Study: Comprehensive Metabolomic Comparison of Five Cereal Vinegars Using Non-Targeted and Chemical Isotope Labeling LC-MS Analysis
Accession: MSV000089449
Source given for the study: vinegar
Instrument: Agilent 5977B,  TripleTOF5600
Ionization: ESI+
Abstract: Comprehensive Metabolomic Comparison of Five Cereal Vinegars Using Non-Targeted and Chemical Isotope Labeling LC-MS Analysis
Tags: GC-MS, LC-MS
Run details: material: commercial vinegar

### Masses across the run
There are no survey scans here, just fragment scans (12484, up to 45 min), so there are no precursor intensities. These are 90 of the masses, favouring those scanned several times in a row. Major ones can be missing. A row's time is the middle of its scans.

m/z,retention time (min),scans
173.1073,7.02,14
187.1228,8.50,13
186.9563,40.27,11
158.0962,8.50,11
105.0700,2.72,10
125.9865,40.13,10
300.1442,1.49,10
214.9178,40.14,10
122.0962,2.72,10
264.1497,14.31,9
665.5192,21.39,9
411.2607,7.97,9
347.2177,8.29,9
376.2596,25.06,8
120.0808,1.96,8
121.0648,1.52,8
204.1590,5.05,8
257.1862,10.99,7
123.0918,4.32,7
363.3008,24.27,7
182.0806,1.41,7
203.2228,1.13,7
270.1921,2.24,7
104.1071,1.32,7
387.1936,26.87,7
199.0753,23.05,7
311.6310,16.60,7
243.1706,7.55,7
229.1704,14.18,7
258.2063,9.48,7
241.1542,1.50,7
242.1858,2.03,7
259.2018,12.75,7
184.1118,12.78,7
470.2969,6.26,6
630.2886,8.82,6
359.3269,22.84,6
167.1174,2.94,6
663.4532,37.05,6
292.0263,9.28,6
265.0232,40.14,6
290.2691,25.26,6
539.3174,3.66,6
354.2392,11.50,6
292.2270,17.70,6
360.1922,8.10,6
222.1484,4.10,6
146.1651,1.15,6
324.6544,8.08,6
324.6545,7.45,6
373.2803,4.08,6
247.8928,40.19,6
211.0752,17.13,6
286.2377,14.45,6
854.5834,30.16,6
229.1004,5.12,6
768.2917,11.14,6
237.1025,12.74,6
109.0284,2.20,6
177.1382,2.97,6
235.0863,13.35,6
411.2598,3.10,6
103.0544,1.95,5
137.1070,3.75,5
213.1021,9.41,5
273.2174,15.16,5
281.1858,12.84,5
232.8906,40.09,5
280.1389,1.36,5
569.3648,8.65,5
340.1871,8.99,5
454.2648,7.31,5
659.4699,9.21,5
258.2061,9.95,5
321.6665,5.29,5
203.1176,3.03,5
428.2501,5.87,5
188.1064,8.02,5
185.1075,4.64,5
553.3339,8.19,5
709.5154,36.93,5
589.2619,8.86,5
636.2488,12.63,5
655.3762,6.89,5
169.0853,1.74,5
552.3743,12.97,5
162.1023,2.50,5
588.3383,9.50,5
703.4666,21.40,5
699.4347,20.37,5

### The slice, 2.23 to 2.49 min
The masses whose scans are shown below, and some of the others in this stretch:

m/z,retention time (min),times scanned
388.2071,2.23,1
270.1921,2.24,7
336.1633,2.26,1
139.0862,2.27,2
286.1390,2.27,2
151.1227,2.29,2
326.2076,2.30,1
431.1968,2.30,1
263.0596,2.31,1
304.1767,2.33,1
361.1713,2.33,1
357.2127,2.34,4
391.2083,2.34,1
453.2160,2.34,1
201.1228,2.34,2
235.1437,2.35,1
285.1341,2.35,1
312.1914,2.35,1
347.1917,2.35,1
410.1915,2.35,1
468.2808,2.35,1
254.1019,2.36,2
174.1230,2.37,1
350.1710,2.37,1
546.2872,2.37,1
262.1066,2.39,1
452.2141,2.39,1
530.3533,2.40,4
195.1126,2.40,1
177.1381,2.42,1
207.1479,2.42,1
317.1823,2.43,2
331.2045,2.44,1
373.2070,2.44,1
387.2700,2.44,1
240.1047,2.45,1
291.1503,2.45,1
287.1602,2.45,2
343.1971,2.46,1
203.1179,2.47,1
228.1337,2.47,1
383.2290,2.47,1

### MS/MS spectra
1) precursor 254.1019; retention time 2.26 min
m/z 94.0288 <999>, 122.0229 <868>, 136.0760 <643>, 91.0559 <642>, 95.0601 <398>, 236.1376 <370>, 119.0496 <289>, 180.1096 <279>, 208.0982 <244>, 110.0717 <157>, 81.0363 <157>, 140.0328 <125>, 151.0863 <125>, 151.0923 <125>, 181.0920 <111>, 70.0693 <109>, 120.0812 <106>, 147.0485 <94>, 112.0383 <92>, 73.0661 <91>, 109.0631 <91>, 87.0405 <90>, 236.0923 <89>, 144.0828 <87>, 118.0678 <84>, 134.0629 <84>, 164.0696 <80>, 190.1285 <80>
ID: Likely formula C12H15NO5 ([M+H]+, ion C12H16NO5+). Estimated probability 0.78.
Structure candidates for C12H15NO5 [M+H]+, most likely first: COCC(=O)NC(Cc1ccc(O)cc1)C(=O)O: 13%; N-Lactoyl-tyrosine (N-Lac-Tyr), CC(O)C(=O)NC(Cc1ccc(O)cc1)C(=O)O: 8%; not listed: 79%
Peaks: 94.0288 C5H4NO+; 112.0383 C5H6NO2+; 119.0496 C8H7O+; 120.0812 C8H10N+; 122.0229 C6H4NO2+; 136.0760 C8H10NO+; 164.0696 C9H10NO2+; 208.0982 C11H14NO3+; 236.0923 C12H14NO4+

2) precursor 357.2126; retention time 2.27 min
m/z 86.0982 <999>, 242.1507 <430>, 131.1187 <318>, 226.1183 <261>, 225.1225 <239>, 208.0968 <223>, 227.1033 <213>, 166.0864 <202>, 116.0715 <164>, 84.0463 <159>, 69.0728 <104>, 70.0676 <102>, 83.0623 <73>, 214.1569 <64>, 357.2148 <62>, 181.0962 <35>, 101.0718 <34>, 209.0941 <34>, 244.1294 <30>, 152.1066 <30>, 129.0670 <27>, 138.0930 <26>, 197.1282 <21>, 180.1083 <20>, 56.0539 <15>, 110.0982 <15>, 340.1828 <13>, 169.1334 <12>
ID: Likely formula C16H28N4O5 ([M+H]+, ion C16H29N4O5+). Estimated probability 0.93.
Structure candidates for C16H28N4O5 [M+H]+, most likely first: Ile-Gln-Pro, CCC(C)C(N)C(=O)NC(CCC(N)=O)C(=O)N1CCCC1C(=O)O: 29%; Leu-Gln-Pro, CC(C)CC(N)C(=O)NC(CCC(N)=O)C(=O)N1CCCC1C(=O)O: 6%; not listed: 65%
Peaks: 116.0715 C5H10NO2+; 131.1187 C6H15N2O+; 166.0864 C9H12NO2+; 208.0968 C11H14NO3+; 225.1225 C11H17N2O3+; 226.1183 C10H16N3O3+; 227.1033 C10H15N2O4+; 242.1507 C11H20N3O3+; 357.2148 C16H29N4O5+ (precursor)

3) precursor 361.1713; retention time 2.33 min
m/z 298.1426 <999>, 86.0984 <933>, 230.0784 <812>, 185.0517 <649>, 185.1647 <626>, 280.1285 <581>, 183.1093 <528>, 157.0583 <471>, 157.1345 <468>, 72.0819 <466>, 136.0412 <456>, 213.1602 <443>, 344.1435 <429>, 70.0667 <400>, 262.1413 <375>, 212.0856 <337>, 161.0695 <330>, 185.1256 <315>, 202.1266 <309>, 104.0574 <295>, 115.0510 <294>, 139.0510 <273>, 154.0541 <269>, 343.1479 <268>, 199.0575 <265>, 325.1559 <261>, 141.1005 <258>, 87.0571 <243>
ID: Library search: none. Formula: undetermined. Mass differences fit NH3 to 344.1435. Low-mass fragments fit 157.1345 C8H17N2O+, 72.0819 C4H10N+.

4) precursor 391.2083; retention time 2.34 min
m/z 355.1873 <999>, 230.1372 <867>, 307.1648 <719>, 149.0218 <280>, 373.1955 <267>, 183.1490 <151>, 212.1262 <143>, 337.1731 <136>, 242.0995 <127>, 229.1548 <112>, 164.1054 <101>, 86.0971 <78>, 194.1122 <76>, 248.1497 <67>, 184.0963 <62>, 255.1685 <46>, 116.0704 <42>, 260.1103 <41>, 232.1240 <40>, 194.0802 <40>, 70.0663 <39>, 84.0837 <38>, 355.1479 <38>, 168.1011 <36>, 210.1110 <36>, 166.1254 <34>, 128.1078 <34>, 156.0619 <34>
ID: Likely formula C17H30N2O8 ([M+H]+, ion C17H31N2O8+). Estimated probability 0.96.
Structure candidates for C17H30N2O8 [M+H]+, most likely first: CC(C)CC(NCC(=O)C(O)C(O)C(O)CO)C(=O)N1CCCC1C(=O)O (in silico): 15%; not listed: 85%
Peaks: 86.0971 C5H12N+; 116.0704 C5H10NO2+; 183.1490 C10H19N2O+; 184.0963 C9H14NO3+; 229.1548 C11H21N2O3+; 230.1372 C11H20NO4+; 248.1497 C11H22NO5+; 255.1685 C13H23N2O3+; 307.1648 C16H23N2O4+; 355.1873 C17H27N2O6+; 373.1955 C17H29N2O7+

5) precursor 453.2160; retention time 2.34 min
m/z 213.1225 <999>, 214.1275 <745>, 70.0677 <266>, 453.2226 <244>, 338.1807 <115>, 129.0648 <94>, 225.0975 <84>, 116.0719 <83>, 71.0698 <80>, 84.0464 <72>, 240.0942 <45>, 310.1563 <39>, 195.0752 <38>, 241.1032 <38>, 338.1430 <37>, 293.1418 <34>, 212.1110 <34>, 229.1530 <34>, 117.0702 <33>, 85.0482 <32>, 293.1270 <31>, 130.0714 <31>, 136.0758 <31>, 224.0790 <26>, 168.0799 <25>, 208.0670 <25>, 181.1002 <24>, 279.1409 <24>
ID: Likely formula C20H29N5O7 ([M+H]+, ion C20H30N5O7+). The selected precursor is its M+1 isotope peak. Estimated probability 0.80.

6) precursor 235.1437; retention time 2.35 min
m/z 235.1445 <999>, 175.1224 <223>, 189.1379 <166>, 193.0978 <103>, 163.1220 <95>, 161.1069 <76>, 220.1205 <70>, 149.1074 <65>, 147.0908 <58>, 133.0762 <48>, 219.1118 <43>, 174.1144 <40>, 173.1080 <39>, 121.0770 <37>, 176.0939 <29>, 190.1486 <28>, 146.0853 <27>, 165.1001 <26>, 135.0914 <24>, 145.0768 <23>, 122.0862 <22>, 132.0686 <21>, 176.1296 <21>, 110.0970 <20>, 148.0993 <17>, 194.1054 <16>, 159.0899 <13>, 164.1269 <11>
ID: Likely formula C13H18N2O2 ([M+H]+, ion C13H19N2O2+). Estimated probability 0.99.
Peaks: 110.0970 C7H12N+; 121.0770 C7H9N2+; 133.0762 C8H9N2+; 135.0914 C8H11N2+; 145.0768 C9H9N2+; 147.0908 C9H11N2+; 149.1074 C9H13N2+; 161.1069 C10H13N2+; 163.1220 C10H15N2+; 173.1080 C11H13N2+; 174.1144 C11H14N2+•; 175.1224 C11H15N2+; 176.0939 C10H12N2O+•; 189.1379 C12H17N2+; 193.0978 C10H13N2O2+; 219.1118 C12H15N2O2+; 220.1205 C12H16N2O2+•; 235.1445 C13H19N2O2+ (precursor)

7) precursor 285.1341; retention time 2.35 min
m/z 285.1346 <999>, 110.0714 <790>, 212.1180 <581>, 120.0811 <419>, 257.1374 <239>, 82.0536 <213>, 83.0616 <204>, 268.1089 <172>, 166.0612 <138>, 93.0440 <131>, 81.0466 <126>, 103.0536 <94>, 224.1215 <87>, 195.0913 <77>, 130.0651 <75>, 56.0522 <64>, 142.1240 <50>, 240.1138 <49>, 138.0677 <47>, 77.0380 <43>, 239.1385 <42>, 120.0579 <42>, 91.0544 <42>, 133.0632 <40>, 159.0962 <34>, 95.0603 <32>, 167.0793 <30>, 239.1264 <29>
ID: [M+H]+ of C15H16N4O2; a weak lead is CYCLO(-HIS-PHE), O=C1NC(Cc2cnc[nH]2)C(=O)NC1Cc1ccccc1 or something close to it. Estimated probability 0.69. Likely class: Carboxylic acids and derivatives.
Peaks: 77.0380 C6H5+; 83.0616 C4H7N2+; 91.0544 C7H7+; 93.0440 C5H5N2+; 95.0603 C5H7N2+; 103.0536 C8H7+; 110.0714 C5H8N3+; 120.0811 C8H10N+; 130.0651 C9H8N+; 166.0612 C7H8N3O2+; 195.0913 C13H11N2+; 212.1180 C13H14N3+; 240.1138 C14H14N3O+; 268.1089 C15H14N3O2+; 285.1346 C15H17N4O2+ (precursor)

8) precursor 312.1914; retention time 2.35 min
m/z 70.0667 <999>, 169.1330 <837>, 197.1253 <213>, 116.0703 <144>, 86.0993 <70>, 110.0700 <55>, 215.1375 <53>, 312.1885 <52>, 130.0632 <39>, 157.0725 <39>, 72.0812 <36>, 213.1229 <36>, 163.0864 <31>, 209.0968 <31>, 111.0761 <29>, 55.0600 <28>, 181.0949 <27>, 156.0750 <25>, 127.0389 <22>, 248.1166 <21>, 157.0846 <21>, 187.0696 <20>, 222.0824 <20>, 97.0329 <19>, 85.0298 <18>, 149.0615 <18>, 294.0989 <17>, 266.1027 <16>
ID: Composition C15H26N3O4+; not identified further. Much of the strong signal is not assigned to this ion.

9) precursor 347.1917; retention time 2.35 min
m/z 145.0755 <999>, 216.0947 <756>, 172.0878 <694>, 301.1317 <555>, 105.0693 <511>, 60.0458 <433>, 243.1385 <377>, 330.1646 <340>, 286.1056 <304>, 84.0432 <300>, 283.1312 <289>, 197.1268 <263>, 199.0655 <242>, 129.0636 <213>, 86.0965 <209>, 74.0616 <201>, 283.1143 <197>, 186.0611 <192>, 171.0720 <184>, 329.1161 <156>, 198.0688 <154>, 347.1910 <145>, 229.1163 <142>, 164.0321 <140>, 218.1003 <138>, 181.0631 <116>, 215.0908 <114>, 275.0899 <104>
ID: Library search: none. Formula: undetermined. Mass differences fit NH3 to 330.1646. Low-mass fragments fit 86.0965 C5H12N+. Commonly read as 86.0965 (leucine or isoleucine immonium), though other structures fit.

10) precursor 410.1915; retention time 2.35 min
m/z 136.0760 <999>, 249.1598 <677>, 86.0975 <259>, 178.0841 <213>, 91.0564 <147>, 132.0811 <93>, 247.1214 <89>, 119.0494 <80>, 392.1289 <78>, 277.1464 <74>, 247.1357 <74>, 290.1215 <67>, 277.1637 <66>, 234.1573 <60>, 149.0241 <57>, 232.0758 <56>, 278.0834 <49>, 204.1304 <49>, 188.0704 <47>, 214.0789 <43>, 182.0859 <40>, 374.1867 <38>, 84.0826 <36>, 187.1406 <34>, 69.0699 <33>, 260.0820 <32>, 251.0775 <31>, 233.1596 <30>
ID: Likely formula C19H27N3O7 ([M+H]+, ion C19H28N3O7+). Estimated probability 0.71.
Structure candidates for C19H27N3O7 [M+H]+, most likely first: Tyr-Leu-Asp, CC(C)CC(NC(=O)C(N)Cc1ccc(O)cc1)C(=O)NC(CC(=O)O)C(=O)O: 18%; Leu-Tyr-Asp, CC(C)CC(N)C(=O)NC(Cc1ccc(O)cc1)C(=O)NC(CC(=O)O)C(=O)O: 11%; Tyr-Asp-Leu, CC(C)CC(NC(=O)C(CC(=O)O)NC(=O)C(N)Cc1ccc(O)cc1)C(=O)O: 9%; Tyr-Ile-Asp, CCC(C)C(NC(=O)C(N)Cc1ccc(O)cc1)C(=O)NC(CC(=O)O)C(=O)O: 8%; Ile-Tyr-Asp, CCC(C)C(N)C(=O)NC(Cc1ccc(O)cc1)C(=O)NC(CC(=O)O)C(=O)O: 6%; not listed: 48%
Peaks: 86.0975 C5H12N+; 119.0494 C8H7O+; 132.0811 C9H10N+; 136.0760 C8H10NO+; 149.0241 C8H5O3+; 188.0704 C11H10NO2+; 232.0758 C16H10NO+; 247.1214 C17H15N2+; 249.1598 C14H21N2O2+; 277.1637 C13H25O6+; 278.0834 C17H12NO3+; 290.1215 C12H20NO7+

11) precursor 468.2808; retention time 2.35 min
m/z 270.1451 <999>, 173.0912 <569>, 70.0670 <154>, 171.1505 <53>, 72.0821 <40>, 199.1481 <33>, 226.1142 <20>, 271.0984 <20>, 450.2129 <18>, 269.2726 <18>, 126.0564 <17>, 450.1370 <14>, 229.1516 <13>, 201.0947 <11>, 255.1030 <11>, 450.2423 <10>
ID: Likely formula C22H37N5O6 ([M+H]+, ion C22H38N5O6+). Estimated probability 0.99.
Structure candidates for C22H37N5O6 [M+H]+, most likely first: CC(C)C(N)C(=O)NC(C(=O)N1CCCC1C(=O)N1CCCC1C(=O)NCC(=O)O)C(C)C (in silico): 20%; not listed: 80%
Peaks: 171.1505 C9H19N2O+; 173.0912 C7H13N2O3+; 270.1451 C12H20N3O4+

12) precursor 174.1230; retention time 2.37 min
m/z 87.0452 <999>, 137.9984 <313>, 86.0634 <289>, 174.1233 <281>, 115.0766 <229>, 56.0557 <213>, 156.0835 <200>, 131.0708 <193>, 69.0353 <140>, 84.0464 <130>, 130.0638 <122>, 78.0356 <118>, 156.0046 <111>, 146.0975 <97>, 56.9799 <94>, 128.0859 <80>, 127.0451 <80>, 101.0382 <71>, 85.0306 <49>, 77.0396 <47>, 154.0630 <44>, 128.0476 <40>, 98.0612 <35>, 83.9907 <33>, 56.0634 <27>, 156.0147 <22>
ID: Composition C7H16N3O2+; not identified further. This scan alone may not settle the call.

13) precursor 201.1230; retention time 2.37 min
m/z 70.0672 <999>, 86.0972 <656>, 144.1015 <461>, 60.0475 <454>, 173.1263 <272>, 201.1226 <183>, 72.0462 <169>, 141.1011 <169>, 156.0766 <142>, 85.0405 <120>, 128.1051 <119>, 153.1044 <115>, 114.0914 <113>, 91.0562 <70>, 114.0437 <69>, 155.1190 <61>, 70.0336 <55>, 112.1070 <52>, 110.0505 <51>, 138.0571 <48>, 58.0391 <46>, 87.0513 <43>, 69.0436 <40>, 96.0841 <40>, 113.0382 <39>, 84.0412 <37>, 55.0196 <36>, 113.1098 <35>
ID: Likely formula C9H16N2O3 ([M+H]+, ion C9H17N2O3+).

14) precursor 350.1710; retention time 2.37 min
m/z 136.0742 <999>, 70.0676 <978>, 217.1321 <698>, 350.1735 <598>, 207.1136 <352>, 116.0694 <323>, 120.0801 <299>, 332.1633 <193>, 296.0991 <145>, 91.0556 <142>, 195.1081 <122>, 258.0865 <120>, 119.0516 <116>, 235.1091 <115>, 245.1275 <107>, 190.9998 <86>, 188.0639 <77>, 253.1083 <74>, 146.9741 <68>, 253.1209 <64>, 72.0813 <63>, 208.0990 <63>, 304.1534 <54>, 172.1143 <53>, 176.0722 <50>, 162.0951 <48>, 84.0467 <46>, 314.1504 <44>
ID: Likely formula C17H23N3O5 ([M+H]+, ion C17H24N3O5+). Estimated probability 0.94.
Peaks: 72.0813 C4H10N+; 116.0694 C5H10NO2+; 120.0801 C8H10N+; 207.1136 C11H15N2O2+; 217.1321 C13H17N2O+; 235.1091 C12H15N2O3+; 245.1275 C14H17N2O2+; 253.1083 C13H17O5+; 314.1504 C17H20N3O3+; 350.1735 C17H24N3O5+ (precursor)

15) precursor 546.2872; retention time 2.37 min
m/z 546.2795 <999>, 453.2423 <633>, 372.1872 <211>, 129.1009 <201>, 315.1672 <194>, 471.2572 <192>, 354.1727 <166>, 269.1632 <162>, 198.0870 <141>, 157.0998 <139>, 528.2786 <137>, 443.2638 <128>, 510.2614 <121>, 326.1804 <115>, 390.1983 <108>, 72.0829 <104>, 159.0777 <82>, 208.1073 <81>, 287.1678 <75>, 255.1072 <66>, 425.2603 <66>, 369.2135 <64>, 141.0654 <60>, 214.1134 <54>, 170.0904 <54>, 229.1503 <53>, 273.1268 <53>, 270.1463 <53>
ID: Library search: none. Formula: undetermined. Mass differences fit H2O to 528.2786, C2H5NO2 to 471.2572. Low-mass fragments fit 141.0654 C6H9N2O2+.

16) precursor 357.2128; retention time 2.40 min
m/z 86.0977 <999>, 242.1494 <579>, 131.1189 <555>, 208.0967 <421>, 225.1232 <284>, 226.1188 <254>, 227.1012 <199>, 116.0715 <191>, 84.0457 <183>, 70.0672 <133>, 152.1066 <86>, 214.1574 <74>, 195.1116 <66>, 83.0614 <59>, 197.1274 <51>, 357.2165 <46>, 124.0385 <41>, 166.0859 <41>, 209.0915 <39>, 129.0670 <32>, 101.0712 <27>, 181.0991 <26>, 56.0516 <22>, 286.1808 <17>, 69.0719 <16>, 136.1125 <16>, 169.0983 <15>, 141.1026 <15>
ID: Likely formula C16H28N4O5 ([M+H]+, ion C16H29N4O5+). Estimated probability 0.92.
Structure candidates for C16H28N4O5 [M+H]+, most likely first: Ile-Gln-Pro, CCC(C)C(N)C(=O)NC(CCC(N)=O)C(=O)N1CCCC1C(=O)O: 28%; Leu-Gln-Pro, CC(C)CC(N)C(=O)NC(CCC(N)=O)C(=O)N1CCCC1C(=O)O: 6%; not listed: 66%
Peaks: 83.0614 C4H7N2+; 116.0715 C5H10NO2+; 124.0385 C6H6NO2+; 131.1189 C6H15N2O+; 152.1066 C9H14NO+; 166.0859 C9H12NO2+; 195.1116 C10H15N2O2+; 197.1274 C10H17N2O2+; 208.0967 C11H14NO3+; 214.1574 C15H20N+; 225.1232 C11H17N2O3+; 226.1188 C10H16N3O3+; 227.1012 C10H15N2O4+; 242.1494 C11H20N3O3+; 357.2165 C16H29N4O5+ (precursor)

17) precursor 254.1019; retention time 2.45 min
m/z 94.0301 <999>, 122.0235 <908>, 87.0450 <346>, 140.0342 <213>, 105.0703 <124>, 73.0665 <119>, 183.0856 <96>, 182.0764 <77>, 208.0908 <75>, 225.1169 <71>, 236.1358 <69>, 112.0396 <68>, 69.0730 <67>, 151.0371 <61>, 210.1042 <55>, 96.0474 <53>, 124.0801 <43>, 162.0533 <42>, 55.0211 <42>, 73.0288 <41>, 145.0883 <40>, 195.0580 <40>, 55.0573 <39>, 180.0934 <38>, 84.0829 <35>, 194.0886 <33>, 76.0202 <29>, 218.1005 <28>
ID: Ion formula probably C12H16NO5+. This scan alone may not settle the call. Estimated probability 0.88.
Structure candidates for C12H15NO5 [M+H]+, most likely first: COCC(=O)NC(Cc1ccc(O)cc1)C(=O)O: 11%; N-Lactoyl-tyrosine (N-Lac-Tyr), CC(O)C(=O)NC(Cc1ccc(O)cc1)C(=O)O: 7%; not listed: 82%
Peaks: 73.0288 C3H5O2+; 87.0450 C4H7O2+; 105.0703 C8H9+; 112.0396 C5H6NO2+; 122.0235 C6H4NO2+; 140.0342 C6H6NO3+

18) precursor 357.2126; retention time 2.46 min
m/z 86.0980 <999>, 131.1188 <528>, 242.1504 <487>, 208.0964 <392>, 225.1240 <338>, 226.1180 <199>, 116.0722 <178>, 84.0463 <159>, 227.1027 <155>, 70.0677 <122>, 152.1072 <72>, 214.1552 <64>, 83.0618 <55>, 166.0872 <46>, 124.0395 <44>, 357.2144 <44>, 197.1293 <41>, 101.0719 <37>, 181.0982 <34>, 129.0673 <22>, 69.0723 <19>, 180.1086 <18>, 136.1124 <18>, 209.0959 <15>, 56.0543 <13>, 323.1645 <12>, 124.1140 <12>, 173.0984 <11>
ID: Likely formula C16H28N4O5 ([M+H]+, ion C16H29N4O5+). Estimated probability 0.91.
Structure candidates for C16H28N4O5 [M+H]+, most likely first: Ile-Gln-Pro, CCC(C)C(N)C(=O)NC(CCC(N)=O)C(=O)N1CCCC1C(=O)O: 28%; Leu-Gln-Pro, CC(C)CC(N)C(=O)NC(CCC(N)=O)C(=O)N1CCCC1C(=O)O: 6%; not listed: 66%
Peaks: 124.0395 C6H6NO2+; 131.1188 C6H15N2O+; 152.1072 C9H14NO+; 166.0872 C9H12NO2+; 197.1293 C10H17N2O2+; 208.0964 C11H14NO3+; 214.1552 C10H20N3O2+; 225.1240 C11H17N2O3+; 226.1180 C10H16N3O3+; 227.1027 C10H15N2O4+; 242.1504 C11H20N3O3+; 357.2144 C16H29N4O5+ (precursor)

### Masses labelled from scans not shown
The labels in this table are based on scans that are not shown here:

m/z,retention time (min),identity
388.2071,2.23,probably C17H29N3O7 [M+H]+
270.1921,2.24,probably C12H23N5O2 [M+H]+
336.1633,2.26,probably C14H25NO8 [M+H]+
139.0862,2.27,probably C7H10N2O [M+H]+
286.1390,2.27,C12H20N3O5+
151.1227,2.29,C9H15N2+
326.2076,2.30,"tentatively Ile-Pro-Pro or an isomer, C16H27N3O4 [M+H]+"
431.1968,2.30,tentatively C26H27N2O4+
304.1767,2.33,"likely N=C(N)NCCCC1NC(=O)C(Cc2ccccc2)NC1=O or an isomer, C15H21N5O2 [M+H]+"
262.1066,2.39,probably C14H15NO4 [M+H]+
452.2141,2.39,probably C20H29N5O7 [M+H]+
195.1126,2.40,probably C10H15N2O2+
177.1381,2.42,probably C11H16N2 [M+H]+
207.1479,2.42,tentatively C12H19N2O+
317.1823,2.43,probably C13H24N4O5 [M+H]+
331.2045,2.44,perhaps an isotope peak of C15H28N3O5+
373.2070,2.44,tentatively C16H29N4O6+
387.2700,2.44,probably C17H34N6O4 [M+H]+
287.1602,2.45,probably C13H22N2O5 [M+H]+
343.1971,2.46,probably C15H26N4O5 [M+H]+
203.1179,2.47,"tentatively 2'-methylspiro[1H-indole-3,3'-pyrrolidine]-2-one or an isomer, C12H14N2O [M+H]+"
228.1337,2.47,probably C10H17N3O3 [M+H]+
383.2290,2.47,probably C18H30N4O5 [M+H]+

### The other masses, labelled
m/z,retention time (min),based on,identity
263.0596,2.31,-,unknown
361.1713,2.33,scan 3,unknown
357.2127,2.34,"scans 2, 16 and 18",probably C16H28N4O5 [M+H]+
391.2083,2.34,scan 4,probably C17H30N2O8 [M+H]+
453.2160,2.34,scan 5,perhaps an isotope peak of C20H30N5O7+
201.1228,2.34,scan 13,probably C9H16N2O3 [M+H]+
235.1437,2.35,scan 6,probably C13H18N2O2 [M+H]+
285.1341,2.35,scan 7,"tentatively CYCLO(-HIS-PHE) or an isomer, C15H16N4O2 [M+H]+"
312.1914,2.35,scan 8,probably C15H26N3O4+ (the spectrum may be mixed)
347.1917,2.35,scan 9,unknown
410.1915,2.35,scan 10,probably C19H27N3O7 [M+H]+
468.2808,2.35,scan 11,probably C22H37N5O6 [M+H]+
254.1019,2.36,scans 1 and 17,probably C12H15NO5 [M+H]+
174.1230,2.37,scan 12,probably C7H16N3O2+
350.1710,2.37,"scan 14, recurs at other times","probably C17H23N3O5 [M+H]+ (perhaps background, or a peak's tail)"
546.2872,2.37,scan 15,unknown
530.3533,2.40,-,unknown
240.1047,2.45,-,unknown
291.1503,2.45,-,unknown